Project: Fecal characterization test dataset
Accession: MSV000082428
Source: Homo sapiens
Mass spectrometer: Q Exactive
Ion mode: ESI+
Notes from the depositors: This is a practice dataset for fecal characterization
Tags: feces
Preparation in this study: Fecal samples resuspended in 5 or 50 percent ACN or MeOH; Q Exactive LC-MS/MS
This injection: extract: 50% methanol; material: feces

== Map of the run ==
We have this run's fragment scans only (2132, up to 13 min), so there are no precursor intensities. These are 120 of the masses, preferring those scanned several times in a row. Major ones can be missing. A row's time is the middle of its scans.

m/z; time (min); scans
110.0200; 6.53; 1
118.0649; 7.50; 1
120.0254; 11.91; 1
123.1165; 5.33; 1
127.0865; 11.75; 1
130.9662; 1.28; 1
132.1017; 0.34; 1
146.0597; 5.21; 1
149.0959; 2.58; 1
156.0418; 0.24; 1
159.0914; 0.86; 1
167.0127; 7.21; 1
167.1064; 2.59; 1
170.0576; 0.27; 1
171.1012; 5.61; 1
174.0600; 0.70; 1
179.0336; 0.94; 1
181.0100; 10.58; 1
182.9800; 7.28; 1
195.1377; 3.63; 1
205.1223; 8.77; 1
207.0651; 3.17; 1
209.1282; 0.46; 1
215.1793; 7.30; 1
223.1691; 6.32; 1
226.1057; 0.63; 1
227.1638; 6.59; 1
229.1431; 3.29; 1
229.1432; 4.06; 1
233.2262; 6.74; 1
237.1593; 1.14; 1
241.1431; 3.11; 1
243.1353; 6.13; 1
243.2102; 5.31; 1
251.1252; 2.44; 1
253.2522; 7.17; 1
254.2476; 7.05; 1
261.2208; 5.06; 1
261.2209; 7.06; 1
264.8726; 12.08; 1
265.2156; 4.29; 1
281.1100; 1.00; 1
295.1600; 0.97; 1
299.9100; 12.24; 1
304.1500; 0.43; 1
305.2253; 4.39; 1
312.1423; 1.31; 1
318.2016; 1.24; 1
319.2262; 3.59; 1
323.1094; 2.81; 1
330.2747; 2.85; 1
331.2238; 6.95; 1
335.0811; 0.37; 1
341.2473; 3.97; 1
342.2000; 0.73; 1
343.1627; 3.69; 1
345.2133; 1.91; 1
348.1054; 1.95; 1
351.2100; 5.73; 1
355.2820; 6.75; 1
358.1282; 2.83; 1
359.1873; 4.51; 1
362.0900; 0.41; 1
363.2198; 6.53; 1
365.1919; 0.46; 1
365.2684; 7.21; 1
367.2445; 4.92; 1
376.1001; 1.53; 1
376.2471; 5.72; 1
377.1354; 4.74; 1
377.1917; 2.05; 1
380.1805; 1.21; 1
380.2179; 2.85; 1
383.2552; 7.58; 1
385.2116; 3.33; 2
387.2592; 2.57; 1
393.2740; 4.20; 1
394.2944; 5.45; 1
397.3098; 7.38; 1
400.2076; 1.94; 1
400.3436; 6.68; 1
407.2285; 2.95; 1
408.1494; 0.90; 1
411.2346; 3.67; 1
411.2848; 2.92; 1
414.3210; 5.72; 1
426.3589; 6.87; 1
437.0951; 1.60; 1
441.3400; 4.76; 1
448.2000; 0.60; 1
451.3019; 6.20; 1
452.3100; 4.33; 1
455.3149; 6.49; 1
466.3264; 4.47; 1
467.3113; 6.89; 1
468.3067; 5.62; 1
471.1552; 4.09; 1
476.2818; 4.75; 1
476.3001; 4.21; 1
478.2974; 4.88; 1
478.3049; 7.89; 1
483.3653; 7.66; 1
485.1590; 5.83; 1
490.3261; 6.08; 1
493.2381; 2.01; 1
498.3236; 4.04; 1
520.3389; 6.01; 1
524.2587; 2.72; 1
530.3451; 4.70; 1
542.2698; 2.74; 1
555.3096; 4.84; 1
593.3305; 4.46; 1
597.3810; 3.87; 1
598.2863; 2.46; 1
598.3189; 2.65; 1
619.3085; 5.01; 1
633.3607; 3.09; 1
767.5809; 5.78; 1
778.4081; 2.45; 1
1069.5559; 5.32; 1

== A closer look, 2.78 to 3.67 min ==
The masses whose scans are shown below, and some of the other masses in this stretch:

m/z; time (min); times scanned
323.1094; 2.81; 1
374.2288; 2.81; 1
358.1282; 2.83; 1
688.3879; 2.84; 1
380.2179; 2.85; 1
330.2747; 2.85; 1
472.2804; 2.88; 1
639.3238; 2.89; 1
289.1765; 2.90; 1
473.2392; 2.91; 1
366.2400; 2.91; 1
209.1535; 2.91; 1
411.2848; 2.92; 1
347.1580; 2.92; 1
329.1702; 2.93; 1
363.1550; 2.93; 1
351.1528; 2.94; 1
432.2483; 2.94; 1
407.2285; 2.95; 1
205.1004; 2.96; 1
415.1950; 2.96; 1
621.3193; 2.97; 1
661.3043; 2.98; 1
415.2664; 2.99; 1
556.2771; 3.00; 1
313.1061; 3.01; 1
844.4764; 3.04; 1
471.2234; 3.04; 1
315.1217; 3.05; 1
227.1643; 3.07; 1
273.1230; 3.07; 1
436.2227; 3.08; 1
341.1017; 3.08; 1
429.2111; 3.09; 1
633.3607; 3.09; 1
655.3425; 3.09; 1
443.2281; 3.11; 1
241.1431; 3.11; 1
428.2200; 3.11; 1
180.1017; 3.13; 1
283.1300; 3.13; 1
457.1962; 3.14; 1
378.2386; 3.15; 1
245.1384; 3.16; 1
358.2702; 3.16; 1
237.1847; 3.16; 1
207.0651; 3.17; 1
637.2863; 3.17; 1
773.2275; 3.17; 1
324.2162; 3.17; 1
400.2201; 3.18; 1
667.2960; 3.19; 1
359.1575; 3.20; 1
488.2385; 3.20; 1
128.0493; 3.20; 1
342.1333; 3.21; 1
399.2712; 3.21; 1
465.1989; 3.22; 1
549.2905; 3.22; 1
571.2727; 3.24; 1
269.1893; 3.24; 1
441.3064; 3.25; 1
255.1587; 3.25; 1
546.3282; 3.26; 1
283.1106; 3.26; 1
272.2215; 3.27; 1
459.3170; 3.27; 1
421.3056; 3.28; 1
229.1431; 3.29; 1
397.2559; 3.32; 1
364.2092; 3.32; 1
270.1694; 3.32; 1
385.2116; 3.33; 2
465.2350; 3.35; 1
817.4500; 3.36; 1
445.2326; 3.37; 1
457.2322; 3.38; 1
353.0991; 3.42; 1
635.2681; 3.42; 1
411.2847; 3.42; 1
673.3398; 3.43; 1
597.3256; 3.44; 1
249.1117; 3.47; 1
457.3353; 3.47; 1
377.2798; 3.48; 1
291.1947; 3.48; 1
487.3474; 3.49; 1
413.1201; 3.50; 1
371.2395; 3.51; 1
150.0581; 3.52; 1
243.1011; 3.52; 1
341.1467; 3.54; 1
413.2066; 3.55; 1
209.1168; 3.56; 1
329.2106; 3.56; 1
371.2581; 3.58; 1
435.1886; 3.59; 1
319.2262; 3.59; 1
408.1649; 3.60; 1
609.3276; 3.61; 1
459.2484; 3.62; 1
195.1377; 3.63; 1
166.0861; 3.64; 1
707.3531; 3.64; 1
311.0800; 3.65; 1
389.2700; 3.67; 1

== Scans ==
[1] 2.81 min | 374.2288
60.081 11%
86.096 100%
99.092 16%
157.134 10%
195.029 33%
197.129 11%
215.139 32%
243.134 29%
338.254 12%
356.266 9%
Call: Ion C17H32N3O6+, likely [M+H]+ of C17H31N3O6; structure open.
Peak assignments:
  243.134 C11H19N2O4+
  215.139 C10H19N2O3+
  197.129 C10H17N2O2+
  195.029 C9H7O5+
  157.134 C8H17N2O+
  99.092 C5H11N2+
  86.096 C5H12N+
  60.081 C3H10N+

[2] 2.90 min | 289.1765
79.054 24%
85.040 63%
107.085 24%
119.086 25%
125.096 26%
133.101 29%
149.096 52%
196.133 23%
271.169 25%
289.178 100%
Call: Tentative formulas, best first: C13H25N2O5+, score 0.62; C14H21N6O+, score 0.08. The first would be C13H24N2O5 as [M+H]+. If C13H25N2O5+: fragments: 196.133 C11H18NO2+, 149.096 C10H13O+, 133.101 C10H13+, 125.096 C8H13O+, 119.086 C9H11+, 107.085 C8H11+, 85.040 C3H5N2O+, 79.054 C6H7+.

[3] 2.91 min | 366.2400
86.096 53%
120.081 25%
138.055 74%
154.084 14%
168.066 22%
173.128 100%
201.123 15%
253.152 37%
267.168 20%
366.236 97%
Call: Fragments with one fitting formula: 173.128 C8H17N2O2+, 168.066 C8H10NO3+, 138.055 C7H8NO2+, 120.081 C8H10N+, 86.096 C5H12N+. Commonly read as 120.081 (phenylalanine immonium), 86.096 (leucine or isoleucine immonium), though other structures fit.

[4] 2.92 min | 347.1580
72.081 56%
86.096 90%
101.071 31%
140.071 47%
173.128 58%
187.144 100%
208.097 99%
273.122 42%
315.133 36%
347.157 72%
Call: Mass differences fit CH4O to 315.133. Fragments with one fitting formula: 173.128 C8H17N2O2+, 140.071 C7H10NO2+, 101.071 C4H9N2O+, 86.096 C5H12N+, 72.081 C4H10N+. Commonly read as 86.096 (leucine or isoleucine immonium), though other structures fit.

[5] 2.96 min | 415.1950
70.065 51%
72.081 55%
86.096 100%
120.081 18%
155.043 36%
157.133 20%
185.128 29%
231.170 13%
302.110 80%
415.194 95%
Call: Ion C19H28N4NaO5+, likely [M+Na]+ of C19H28N4O5; structure open.
Peak assignments:
  415.194 precursor
  302.110 C13H17N3NaO4+
  231.170 C11H23N2O3+
  185.128 C9H17N2O2+
  157.133 C8H17N2O+
  155.043 C4H8N2NaO3+
  120.081 C8H10N+
  86.096 C5H12N+
  72.081 C4H10N+
  70.065 C4H8N+

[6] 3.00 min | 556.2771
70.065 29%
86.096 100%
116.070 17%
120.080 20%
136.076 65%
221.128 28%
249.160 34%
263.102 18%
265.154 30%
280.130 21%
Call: Best ion formula, uncertain: C28H38N5O7+. The call may need more than this one scan.
Peak assignments:
  280.130 C13H18N3O4+
  265.154 C14H21N2O3+
  263.102 C13H15N2O4+
  249.160 C14H21N2O2+
  221.128 C12H17N2O2+
  136.076 C8H10NO+
  120.080 C8H10N+
  116.070 C5H10NO2+
  86.096 C5H12N+
  70.065 C4H8N+

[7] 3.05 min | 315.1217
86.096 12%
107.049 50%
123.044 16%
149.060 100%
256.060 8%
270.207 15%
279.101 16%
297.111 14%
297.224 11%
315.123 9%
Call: Mass differences fit H2O to 297.111, 2 H2O to 279.101. Fragments with one fitting formula: 123.044 C7H7O2+, 107.049 C7H7O+, 86.096 C5H12N+.

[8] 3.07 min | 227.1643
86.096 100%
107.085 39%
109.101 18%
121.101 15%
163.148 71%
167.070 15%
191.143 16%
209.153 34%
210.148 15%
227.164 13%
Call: Mass differences fit H2O to 209.153, 2 H2O to 191.143, CH2O2 + H2O to 163.148. Fragments with one fitting formula: 163.148 C12H19+, 121.101 C9H13+, 109.101 C8H13+, 107.085 C8H11+.

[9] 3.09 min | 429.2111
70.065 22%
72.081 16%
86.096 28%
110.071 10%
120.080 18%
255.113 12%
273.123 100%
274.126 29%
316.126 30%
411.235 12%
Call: Ion C20H30N4NaO5+, likely [M+Na]+ of C20H30N4O5; structure open. A better scan would help confirm this.
Peak assignments:
  316.126 C14H19N3NaO4+
  273.123 C15H17N2O3+
  255.113 C15H15N2O2+
  120.080 C8H10N+
  110.071 C5H8N3+
  86.096 C5H12N+
  72.081 C4H10N+
  70.065 C4H8N+

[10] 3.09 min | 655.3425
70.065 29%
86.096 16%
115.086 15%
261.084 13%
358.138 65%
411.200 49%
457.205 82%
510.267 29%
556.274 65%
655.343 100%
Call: Best ion formula, uncertain: C31H48N6NaO8+.
Peak assignments:
  655.343 precursor
  510.267 C25H37N5NaO5+
  358.138 C16H21N3NaO5+
  115.086 C5H11N2O+
  86.096 C5H12N+
  70.065 C4H8N+

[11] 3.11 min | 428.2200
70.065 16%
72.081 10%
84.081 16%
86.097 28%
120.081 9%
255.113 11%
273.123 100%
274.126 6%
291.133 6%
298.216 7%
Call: Fragments with one fitting formula: 120.081 C8H10N+, 86.097 C5H12N+, 84.081 C5H10N+, 72.081 C4H10N+, 70.065 C4H8N+. Commonly read as 86.097 (leucine or isoleucine immonium), 84.081 (lysine or pipecolate immonium), 70.065 (proline immonium), though other structures fit.

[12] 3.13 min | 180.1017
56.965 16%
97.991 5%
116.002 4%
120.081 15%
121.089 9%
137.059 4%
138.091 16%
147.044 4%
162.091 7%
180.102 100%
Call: The ion is C10H14NO2+.
Peak assignments:
  180.102 precursor
  162.091 C10H12NO+ loss of H2O
  138.091 C8H12NO+ loss of C2H2O
  137.059 C8H9O2+ loss of C2H5N
  121.089 C8H11N+•
  120.081 C8H10N+ loss of C2H4O2

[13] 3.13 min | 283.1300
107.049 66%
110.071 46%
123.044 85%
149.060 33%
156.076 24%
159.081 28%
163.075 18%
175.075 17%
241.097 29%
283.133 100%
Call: Fragments with one fitting formula: 123.044 C7H7O2+, 110.071 C5H8N3+, 107.049 C7H7O+. Commonly read as 110.071 (histidine immonium), though other structures fit.

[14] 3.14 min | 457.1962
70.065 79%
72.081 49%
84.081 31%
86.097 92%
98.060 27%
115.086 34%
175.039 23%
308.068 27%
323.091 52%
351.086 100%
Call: Fragments with one fitting formula: 115.086 C5H11N2O+, 98.060 C5H8NO+, 86.097 C5H12N+, 84.081 C5H10N+, 72.081 C4H10N+, 70.065 C4H8N+. Commonly read as 86.097 (leucine or isoleucine immonium), 84.081 (lysine or pipecolate immonium), 70.065 (proline immonium), though other structures fit.

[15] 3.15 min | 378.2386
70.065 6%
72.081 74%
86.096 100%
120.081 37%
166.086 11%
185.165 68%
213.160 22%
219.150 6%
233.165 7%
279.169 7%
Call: Ion C20H32N3O4+, likely [M+H]+ of C20H31N3O4; structure open. Likely class: Polypeptides.
Possible structures for C20H31N3O4 [M+H]+ (probability):
  Val-Leu-Phe, CC(C)CC(NC(=O)C(N)C(C)C)C(=O)NC(Cc1ccccc1)C(=O)O 0.19
  Val-Ile-Phe, CCC(C)C(NC(=O)C(N)C(C)C)C(=O)NC(Cc1ccccc1)C(=O)O 0.08
  other 0.73
Peak assignments:
  279.169 C15H23N2O3+ loss of C5H9NO
  233.165 C14H21N2O+
  219.150 C13H19N2O+
  213.160 C11H21N2O2+
  185.165 C10H21N2O+
  166.086 C9H12NO2+
  120.081 C8H10N+
  86.096 C5H12N+
  72.081 C4H10N+
  70.065 C4H8N+

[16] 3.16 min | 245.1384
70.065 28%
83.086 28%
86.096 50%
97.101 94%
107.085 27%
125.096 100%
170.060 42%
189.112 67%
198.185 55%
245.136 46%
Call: Mass differences fit C6H10O5 to 83.086. Fragments with one fitting formula: 125.096 C8H13O+, 107.085 C8H11+, 97.101 C7H13+, 86.096 C5H12N+, 83.086 C6H11+, 70.065 C4H8N+. Commonly read as 86.096 (leucine or isoleucine immonium), 70.065 (proline immonium), though other structures fit.

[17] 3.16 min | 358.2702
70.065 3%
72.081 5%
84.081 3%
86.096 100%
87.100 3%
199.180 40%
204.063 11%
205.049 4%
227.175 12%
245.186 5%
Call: Ion C18H36N3O4+, likely [M+H]+ of C18H35N3O4; structure open.
Possible structures for C18H35N3O4 [M+H]+ (probability):
  Leu-leu-leu, CC(C)CC(N)C(=O)NC(CC(C)C)C(=O)NC(CC(C)C)C(=O)O 0.15
  Ile-Ile-Ile, CCC(C)C(N)C(=O)NC(C(=O)NC(C(=O)O)C(C)CC)C(C)CC 0.04
  other 0.81
Peak assignments:
  245.186 C12H25N2O3+
  227.175 C12H23N2O2+
  199.180 C11H23N2O+
  86.096 C5H12N+
  72.081 C4H10N+

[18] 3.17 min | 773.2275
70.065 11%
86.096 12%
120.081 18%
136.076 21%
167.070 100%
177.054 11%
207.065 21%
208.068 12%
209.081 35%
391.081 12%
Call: Fragments with one fitting formula: 136.076 C8H10NO+, 120.081 C8H10N+, 86.096 C5H12N+, 70.065 C4H8N+. Commonly read as 136.076 (tyrosine immonium), 120.081 (phenylalanine immonium), though other structures fit.

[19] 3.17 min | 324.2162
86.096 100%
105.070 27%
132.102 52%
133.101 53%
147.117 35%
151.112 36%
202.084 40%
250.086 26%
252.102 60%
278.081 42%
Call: Likely JA-L-Ile, CCC=CCC1C(=O)CCC1CC(=O)NC(C(=O)O)C(C)CC or a close isomer (C18H29NO4, [M+H]+). Likely class: Carboxylic acids and derivatives.
Peak assignments:
  151.112 C10H15O+
  147.117 C11H15+
  133.101 C10H13+
  132.102 C6H14NO2+
  105.070 C8H9+
  86.096 C5H12N+

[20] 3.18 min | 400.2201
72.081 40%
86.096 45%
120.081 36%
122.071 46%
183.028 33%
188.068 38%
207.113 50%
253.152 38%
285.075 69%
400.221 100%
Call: Comes out with scan 15, and together they fit one molecule, C20H31N3O4, as [M+H]+ there and [M+Na]+ here. The ion is then C20H31N3NaO4+.
Peak assignments:
  400.221 precursor
  253.152 C11H22N2NaO3+
  207.113 C11H15N2O2+
  188.068 C9H11NNaO2+
  183.028 C9H6NNaO2+•
  122.071 C6H8N3+
  120.081 C8H10N+
  86.096 C5H12N+
  72.081 C4H10N+

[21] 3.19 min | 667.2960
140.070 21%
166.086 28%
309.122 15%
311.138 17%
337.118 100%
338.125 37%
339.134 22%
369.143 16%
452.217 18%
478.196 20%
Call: Best ion formula, uncertain: C34H43N4O10+.
Peak assignments:
  478.196 C26H28N3O6+
  452.217 C25H30N3O5+
  369.143 C20H21N2O5+
  339.134 C19H19N2O4+
  338.125 C19H18N2O4+•
  337.118 C19H17N2O4+
  309.122 C18H17N2O3+
  166.086 C9H12NO2+
  140.070 C7H10NO2+

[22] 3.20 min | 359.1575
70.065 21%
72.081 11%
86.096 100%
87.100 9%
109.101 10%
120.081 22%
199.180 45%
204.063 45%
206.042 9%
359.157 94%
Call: Tentative formulas, best first: C12H28N2O8P+, score 0.15; C17H24N2NaO5+, score 0.10. Fragments with one fitting formula: 120.081 C8H10N+, 109.101 C8H13+, 86.096 C5H12N+, 72.081 C4H10N+, 70.065 C4H8N+. Commonly read as 120.081 (phenylalanine immonium), 86.096 (leucine or isoleucine immonium), 70.065 (proline immonium), though other structures fit.

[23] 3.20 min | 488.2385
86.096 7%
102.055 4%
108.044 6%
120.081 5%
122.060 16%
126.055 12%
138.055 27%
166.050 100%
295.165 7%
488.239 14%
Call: Tentative formulas, best first: C25H34N3O7+, score 0.41. Fragments with one fitting formula: 138.055 C7H8NO2+, 126.055 C6H8NO2+, 122.060 C7H8NO+, 120.081 C8H10N+, 108.044 C6H6NO+, 86.096 C5H12N+.

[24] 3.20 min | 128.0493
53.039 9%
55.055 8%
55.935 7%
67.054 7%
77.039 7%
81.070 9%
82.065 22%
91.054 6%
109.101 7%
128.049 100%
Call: The ion is C9H6N+. Another ion of the same compound would help confirm this.

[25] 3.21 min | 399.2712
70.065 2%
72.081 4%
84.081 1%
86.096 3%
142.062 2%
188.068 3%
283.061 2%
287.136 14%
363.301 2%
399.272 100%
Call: Fragments with one fitting formula: 86.096 C5H12N+, 84.081 C5H10N+, 72.081 C4H10N+, 70.065 C4H8N+. Commonly read as 86.096 (leucine or isoleucine immonium), 70.065 (proline immonium), though other structures fit.

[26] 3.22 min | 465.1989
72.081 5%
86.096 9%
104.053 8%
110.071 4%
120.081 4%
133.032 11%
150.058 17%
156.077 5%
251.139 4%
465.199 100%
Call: The ion is C24H30N2NaO6+. Another ion of the same compound would help confirm this.

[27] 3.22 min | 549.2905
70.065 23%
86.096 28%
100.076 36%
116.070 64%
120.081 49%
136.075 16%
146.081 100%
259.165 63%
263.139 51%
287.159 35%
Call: Ion C27H41N4O8+, likely [M+H]+ of C27H40N4O8; structure open.
Peak assignments:
  287.159 C13H23N2O5+
  263.139 C14H19N2O3+
  259.165 C12H23N2O4+
  146.081 C6H12NO3+
  136.075 C8H10NO+
  120.081 C8H10N+
  116.070 C5H10NO2+
  100.076 C5H10NO+
  86.096 C5H12N+
  70.065 C4H8N+

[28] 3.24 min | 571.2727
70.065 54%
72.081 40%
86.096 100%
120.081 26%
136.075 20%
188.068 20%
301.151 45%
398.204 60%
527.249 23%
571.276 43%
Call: Appears at about the same time as scan 27, and the two masses fit one molecule, C27H40N4O8, as [M+H]+ there and [M+Na]+ here. That would make the ion C27H40N4NaO8+.
Peak assignments:
  571.276 precursor
  398.204 C20H29N3NaO4+
  188.068 C9H11NNaO2+
  136.075 C8H10NO+
  120.081 C8H10N+
  86.096 C5H12N+
  72.081 C4H10N+
  70.065 C4H8N+

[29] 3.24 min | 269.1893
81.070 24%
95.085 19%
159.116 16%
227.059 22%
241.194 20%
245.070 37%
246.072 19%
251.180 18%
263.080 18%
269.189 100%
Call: Mass differences fit H2O to 251.180, CO to 241.194. Fragments with one fitting formula: 159.116 C12H15+, 95.085 C7H11+, 81.070 C6H9+.

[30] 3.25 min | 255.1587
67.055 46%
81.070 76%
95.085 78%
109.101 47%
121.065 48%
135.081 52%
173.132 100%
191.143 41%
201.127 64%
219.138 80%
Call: Mass differences fit 2 H2O to 219.138, 3 H2O to 201.127, CH2O2 + H2O to 191.143, C6H10O4 to 109.101. Fragments with one fitting formula: 135.081 C9H11O+, 121.065 C8H9O+, 109.101 C8H13+, 95.085 C7H11+, 81.070 C6H9+, 67.055 C5H7+.

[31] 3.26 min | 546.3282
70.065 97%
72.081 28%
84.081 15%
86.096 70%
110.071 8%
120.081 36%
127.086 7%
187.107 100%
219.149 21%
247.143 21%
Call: Ion C28H44N5O6+, likely [M+H]+ of C28H43N5O6; structure open.
Peak assignments:
  247.143 C14H19N2O2+
  219.149 C13H19N2O+
  187.107 C8H15N2O3+
  127.086 C6H11N2O+
  120.081 C8H10N+
  110.071 C5H8N3+
  86.096 C5H12N+
  84.081 C5H10N+
  72.081 C4H10N+
  70.065 C4H8N+

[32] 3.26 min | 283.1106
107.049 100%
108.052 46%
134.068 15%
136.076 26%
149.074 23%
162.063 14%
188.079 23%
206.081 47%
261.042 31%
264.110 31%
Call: Tentative formulas, best first: C13H19N2O3S+, score 0.19. Fragments with one fitting formula: 136.076 C8H10NO+, 107.049 C7H7O+. Commonly read as 136.076 (tyrosine immonium), though other structures fit.

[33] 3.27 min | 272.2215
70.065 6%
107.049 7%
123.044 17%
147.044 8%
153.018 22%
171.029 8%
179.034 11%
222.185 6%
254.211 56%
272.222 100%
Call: Best ion formula, uncertain: C15H30NO3+.
Peak assignments:
  272.222 precursor
  254.211 C15H28NO2+ loss of H2O
  222.185 C14H24NO+
  123.044 C7H7O2+
  107.049 C7H7O+
  70.065 C4H8N+

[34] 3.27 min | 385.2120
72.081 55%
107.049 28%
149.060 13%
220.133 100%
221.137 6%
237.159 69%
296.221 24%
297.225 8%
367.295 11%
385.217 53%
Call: Tentative formulas, best first: C22H29N2O4+, score 0.20. Fragments with one fitting formula: 107.049 C7H7O+, 72.081 C4H10N+.

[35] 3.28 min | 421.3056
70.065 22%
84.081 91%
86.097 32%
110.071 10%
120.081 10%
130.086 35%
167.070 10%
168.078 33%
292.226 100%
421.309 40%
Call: Best ion formula, uncertain: C24H41N2O4+. A better scan would help confirm this.
Peak assignments:
  421.309 precursor
  292.226 C18H30NO2+
  168.078 C9H12O3+•
  167.070 C9H11O3+
  130.086 C6H12NO2+
  120.081 C8H10N+
  86.097 C5H12N+
  84.081 C5H10N+
  70.065 C4H8N+

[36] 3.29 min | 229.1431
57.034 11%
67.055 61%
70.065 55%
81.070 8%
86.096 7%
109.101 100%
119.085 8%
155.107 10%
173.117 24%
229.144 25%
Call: Fragments with one fitting formula: 173.117 C9H17O3+, 155.107 C9H15O2+, 109.101 C8H13+, 86.096 C5H12N+, 81.070 C6H9+, 70.065 C4H8N+, 67.055 C5H7+, 57.034 C3H5O+. Commonly read as 70.065 (proline immonium), though other structures fit.

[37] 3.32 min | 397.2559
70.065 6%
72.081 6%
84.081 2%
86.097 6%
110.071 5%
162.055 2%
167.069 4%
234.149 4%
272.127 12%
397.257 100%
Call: Best ion formula, uncertain: C18H33N6O4+. The call may need more than this one scan.
Peak assignments:
  397.257 precursor
  234.149 C14H20NO2+
  167.069 C7H9N3O2+•
  162.055 C9H8NO2+
  110.071 C5H8N3+
  86.097 C5H12N+
  84.081 C5H10N+
  72.081 C4H10N+
  70.065 C4H8N+

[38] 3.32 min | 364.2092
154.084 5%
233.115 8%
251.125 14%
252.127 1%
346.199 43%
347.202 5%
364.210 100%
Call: Ion C18H31NNaO5+, likely [M+Na]+ of C18H31NO5; structure open.
Peak assignments:
  364.210 precursor
  346.199 C18H29NNaO4+ loss of H2O
  251.125 C12H20NaO4+
  233.115 C12H18NaO3+
  154.084 C6H13NNaO2+

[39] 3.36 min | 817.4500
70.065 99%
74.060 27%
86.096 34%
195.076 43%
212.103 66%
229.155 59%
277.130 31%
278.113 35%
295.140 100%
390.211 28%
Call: Fragments with one fitting formula: 86.096 C5H12N+, 74.060 C3H8NO+, 70.065 C4H8N+. Commonly read as 86.096 (leucine or isoleucine immonium), 70.065 (proline immonium), though other structures fit.

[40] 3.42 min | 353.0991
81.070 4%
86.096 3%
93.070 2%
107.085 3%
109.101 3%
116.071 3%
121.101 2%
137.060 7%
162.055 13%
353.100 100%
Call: Tentative formulas, best first: C16H21N2O3S2+, score 0.09. Fragments with one fitting formula: 121.101 C9H13+, 116.071 C5H10NO2+, 109.101 C8H13+, 107.085 C8H11+, 93.070 C7H9+, 86.096 C5H12N+, 81.070 C6H9+. Commonly read as 86.096 (leucine or isoleucine immonium), though other structures fit.

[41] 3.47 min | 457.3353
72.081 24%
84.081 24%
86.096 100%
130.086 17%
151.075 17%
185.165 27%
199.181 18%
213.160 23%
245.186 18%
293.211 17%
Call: Fragments with one fitting formula: 130.086 C6H12NO2+, 86.096 C5H12N+, 84.081 C5H10N+, 72.081 C4H10N+. Commonly read as 86.096 (leucine or isoleucine immonium), 84.081 (lysine or pipecolate immonium), though other structures fit.

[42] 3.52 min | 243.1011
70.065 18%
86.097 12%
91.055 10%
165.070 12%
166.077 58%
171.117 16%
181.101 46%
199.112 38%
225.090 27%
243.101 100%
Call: Mass differences fit H2O to 225.090, CO2 to 199.112. Fragments with one fitting formula: 171.117 C13H15+, 91.055 C7H7+, 86.097 C5H12N+, 70.065 C4H8N+. Commonly read as 91.055 (benzyl or tropylium), 86.097 (leucine or isoleucine immonium), 70.065 (proline immonium), though other structures fit.

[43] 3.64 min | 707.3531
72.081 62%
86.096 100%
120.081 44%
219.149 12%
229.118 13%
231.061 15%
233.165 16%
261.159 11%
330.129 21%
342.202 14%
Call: Fragments with one fitting formula: 120.081 C8H10N+, 86.096 C5H12N+, 72.081 C4H10N+. Commonly read as 120.081 (phenylalanine immonium), 86.096 (leucine or isoleucine immonium), though other structures fit.

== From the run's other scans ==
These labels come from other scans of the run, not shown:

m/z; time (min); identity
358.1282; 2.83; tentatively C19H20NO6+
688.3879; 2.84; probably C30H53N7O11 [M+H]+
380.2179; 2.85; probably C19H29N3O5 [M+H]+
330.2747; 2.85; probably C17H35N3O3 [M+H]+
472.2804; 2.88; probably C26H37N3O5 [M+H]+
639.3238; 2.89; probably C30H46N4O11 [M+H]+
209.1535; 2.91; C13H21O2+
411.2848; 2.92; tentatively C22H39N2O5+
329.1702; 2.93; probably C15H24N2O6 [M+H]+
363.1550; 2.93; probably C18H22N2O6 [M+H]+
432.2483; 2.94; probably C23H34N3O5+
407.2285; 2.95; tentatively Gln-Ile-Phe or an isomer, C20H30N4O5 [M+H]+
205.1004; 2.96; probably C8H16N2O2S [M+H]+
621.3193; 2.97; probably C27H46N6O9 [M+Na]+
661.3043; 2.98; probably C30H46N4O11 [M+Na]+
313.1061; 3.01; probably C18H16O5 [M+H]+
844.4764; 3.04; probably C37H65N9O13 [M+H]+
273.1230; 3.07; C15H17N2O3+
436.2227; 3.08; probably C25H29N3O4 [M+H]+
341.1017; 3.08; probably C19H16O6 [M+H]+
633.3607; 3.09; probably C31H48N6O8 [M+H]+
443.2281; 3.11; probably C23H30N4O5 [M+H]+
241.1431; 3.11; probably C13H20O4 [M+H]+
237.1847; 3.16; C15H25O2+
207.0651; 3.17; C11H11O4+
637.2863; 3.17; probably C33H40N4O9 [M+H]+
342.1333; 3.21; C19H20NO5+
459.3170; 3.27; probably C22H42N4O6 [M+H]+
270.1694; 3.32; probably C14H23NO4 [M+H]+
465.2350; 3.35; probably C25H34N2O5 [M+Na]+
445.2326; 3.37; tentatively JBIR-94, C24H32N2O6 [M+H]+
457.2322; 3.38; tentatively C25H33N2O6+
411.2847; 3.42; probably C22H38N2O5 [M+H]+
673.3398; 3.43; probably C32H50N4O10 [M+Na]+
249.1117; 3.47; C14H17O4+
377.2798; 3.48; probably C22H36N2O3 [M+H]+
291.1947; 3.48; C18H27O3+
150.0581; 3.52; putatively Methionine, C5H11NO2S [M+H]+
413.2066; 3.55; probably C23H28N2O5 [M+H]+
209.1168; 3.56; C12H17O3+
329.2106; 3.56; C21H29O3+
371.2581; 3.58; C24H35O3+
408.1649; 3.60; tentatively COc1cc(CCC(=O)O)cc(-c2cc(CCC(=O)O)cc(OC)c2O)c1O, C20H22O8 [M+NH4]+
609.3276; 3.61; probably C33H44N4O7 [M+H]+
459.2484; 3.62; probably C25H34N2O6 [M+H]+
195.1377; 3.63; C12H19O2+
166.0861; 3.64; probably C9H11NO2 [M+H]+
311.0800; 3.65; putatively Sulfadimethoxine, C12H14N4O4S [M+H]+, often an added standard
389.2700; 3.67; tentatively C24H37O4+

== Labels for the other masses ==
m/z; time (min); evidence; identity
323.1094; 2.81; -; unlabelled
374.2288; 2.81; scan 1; probably C17H31N3O6 [M+H]+
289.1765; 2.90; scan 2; unlabelled
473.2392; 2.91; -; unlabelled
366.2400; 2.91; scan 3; unlabelled
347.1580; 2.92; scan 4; unlabelled
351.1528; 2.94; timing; probably [M+Na]+ of the molecule that gives 329.1702 (C15H24N2O6)
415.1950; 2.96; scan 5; probably C19H28N4O5 [M+Na]+
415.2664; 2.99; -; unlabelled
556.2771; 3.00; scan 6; tentatively C28H38N5O7+
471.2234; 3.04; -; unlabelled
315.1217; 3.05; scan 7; unlabelled
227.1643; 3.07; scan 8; unlabelled
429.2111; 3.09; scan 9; probably C20H30N4O5 [M+Na]+
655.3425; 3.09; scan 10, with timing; probably [M+Na]+ of the molecule that gives 633.3607 (C31H48N6O8)
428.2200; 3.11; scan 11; unlabelled
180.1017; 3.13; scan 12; C10H14NO2+
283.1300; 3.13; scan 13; unlabelled
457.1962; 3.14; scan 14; unlabelled
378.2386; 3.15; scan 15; probably C20H31N3O4 [M+H]+
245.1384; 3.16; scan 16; unlabelled
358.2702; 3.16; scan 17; probably C18H35N3O4 [M+H]+
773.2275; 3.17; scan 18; unlabelled
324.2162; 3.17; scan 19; likely JA-L-Ile or an isomer, C18H29NO4 [M+H]+
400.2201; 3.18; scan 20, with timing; probably [M+Na]+ of the molecule that gives 378.2386 (C20H31N3O4)
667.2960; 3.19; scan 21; tentatively C34H43N4O10+
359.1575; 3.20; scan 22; unlabelled
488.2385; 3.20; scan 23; unlabelled
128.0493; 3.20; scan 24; probably C9H6N+
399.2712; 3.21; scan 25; unlabelled
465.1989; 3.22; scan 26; probably C24H30N2NaO6+
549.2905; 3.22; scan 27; probably C27H40N4O8 [M+H]+
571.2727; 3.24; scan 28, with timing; probably [M+Na]+ of the molecule that gives 549.2905 (C27H40N4O8)
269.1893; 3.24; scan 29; unlabelled
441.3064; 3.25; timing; probably [M+H-H2O]+ of the molecule that gives 459.3170 (C22H42N4O6)
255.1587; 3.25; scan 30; unlabelled
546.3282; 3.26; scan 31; probably C28H43N5O6 [M+H]+
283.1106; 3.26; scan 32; unlabelled
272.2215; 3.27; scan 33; tentatively C15H30NO3+
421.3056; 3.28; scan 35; tentatively C24H41N2O4+
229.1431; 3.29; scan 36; unlabelled
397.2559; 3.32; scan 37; tentatively C18H33N6O4+
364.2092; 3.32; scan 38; probably C18H31NO5 [M+Na]+
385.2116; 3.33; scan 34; unlabelled
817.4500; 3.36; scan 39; unlabelled
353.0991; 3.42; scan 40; unlabelled
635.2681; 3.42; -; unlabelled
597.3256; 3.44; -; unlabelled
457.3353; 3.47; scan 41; unlabelled
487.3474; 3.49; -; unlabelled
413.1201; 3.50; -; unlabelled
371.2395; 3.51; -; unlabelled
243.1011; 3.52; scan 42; unlabelled
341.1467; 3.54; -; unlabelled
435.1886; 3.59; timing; probably [M+Na]+ of the molecule that gives 413.2066 (C23H28N2O5)
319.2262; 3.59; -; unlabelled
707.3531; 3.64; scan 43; unlabelled

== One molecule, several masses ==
- At 2.93 min, 2 masses probably come from one molecule, C15H24N2O6: 329.1702 [M+H]+ and 351.1528 [M+Na]+.
- At 3.09 min, 2 masses probably come from one molecule, C31H48N6O8: 633.3607 [M+H]+ and 655.3425 [M+Na]+.
- At 3.15 min, 2 masses probably come from one molecule, C20H31N3O4: 378.2386 [M+H]+ and 400.2201 [M+Na]+.
- At 3.22 min, 2 masses probably come from one molecule, C27H40N4O8: 549.2905 [M+H]+ and 571.2727 [M+Na]+.
- At 3.27 min, 2 masses probably come from one molecule, C22H42N4O6: 459.3170 [M+H]+ and 441.3064 [M+H-H2O]+.
- At 3.55 min, 2 masses probably come from one molecule, C23H28N2O5: 413.2066 [M+H]+ and 435.1886 [M+Na]+.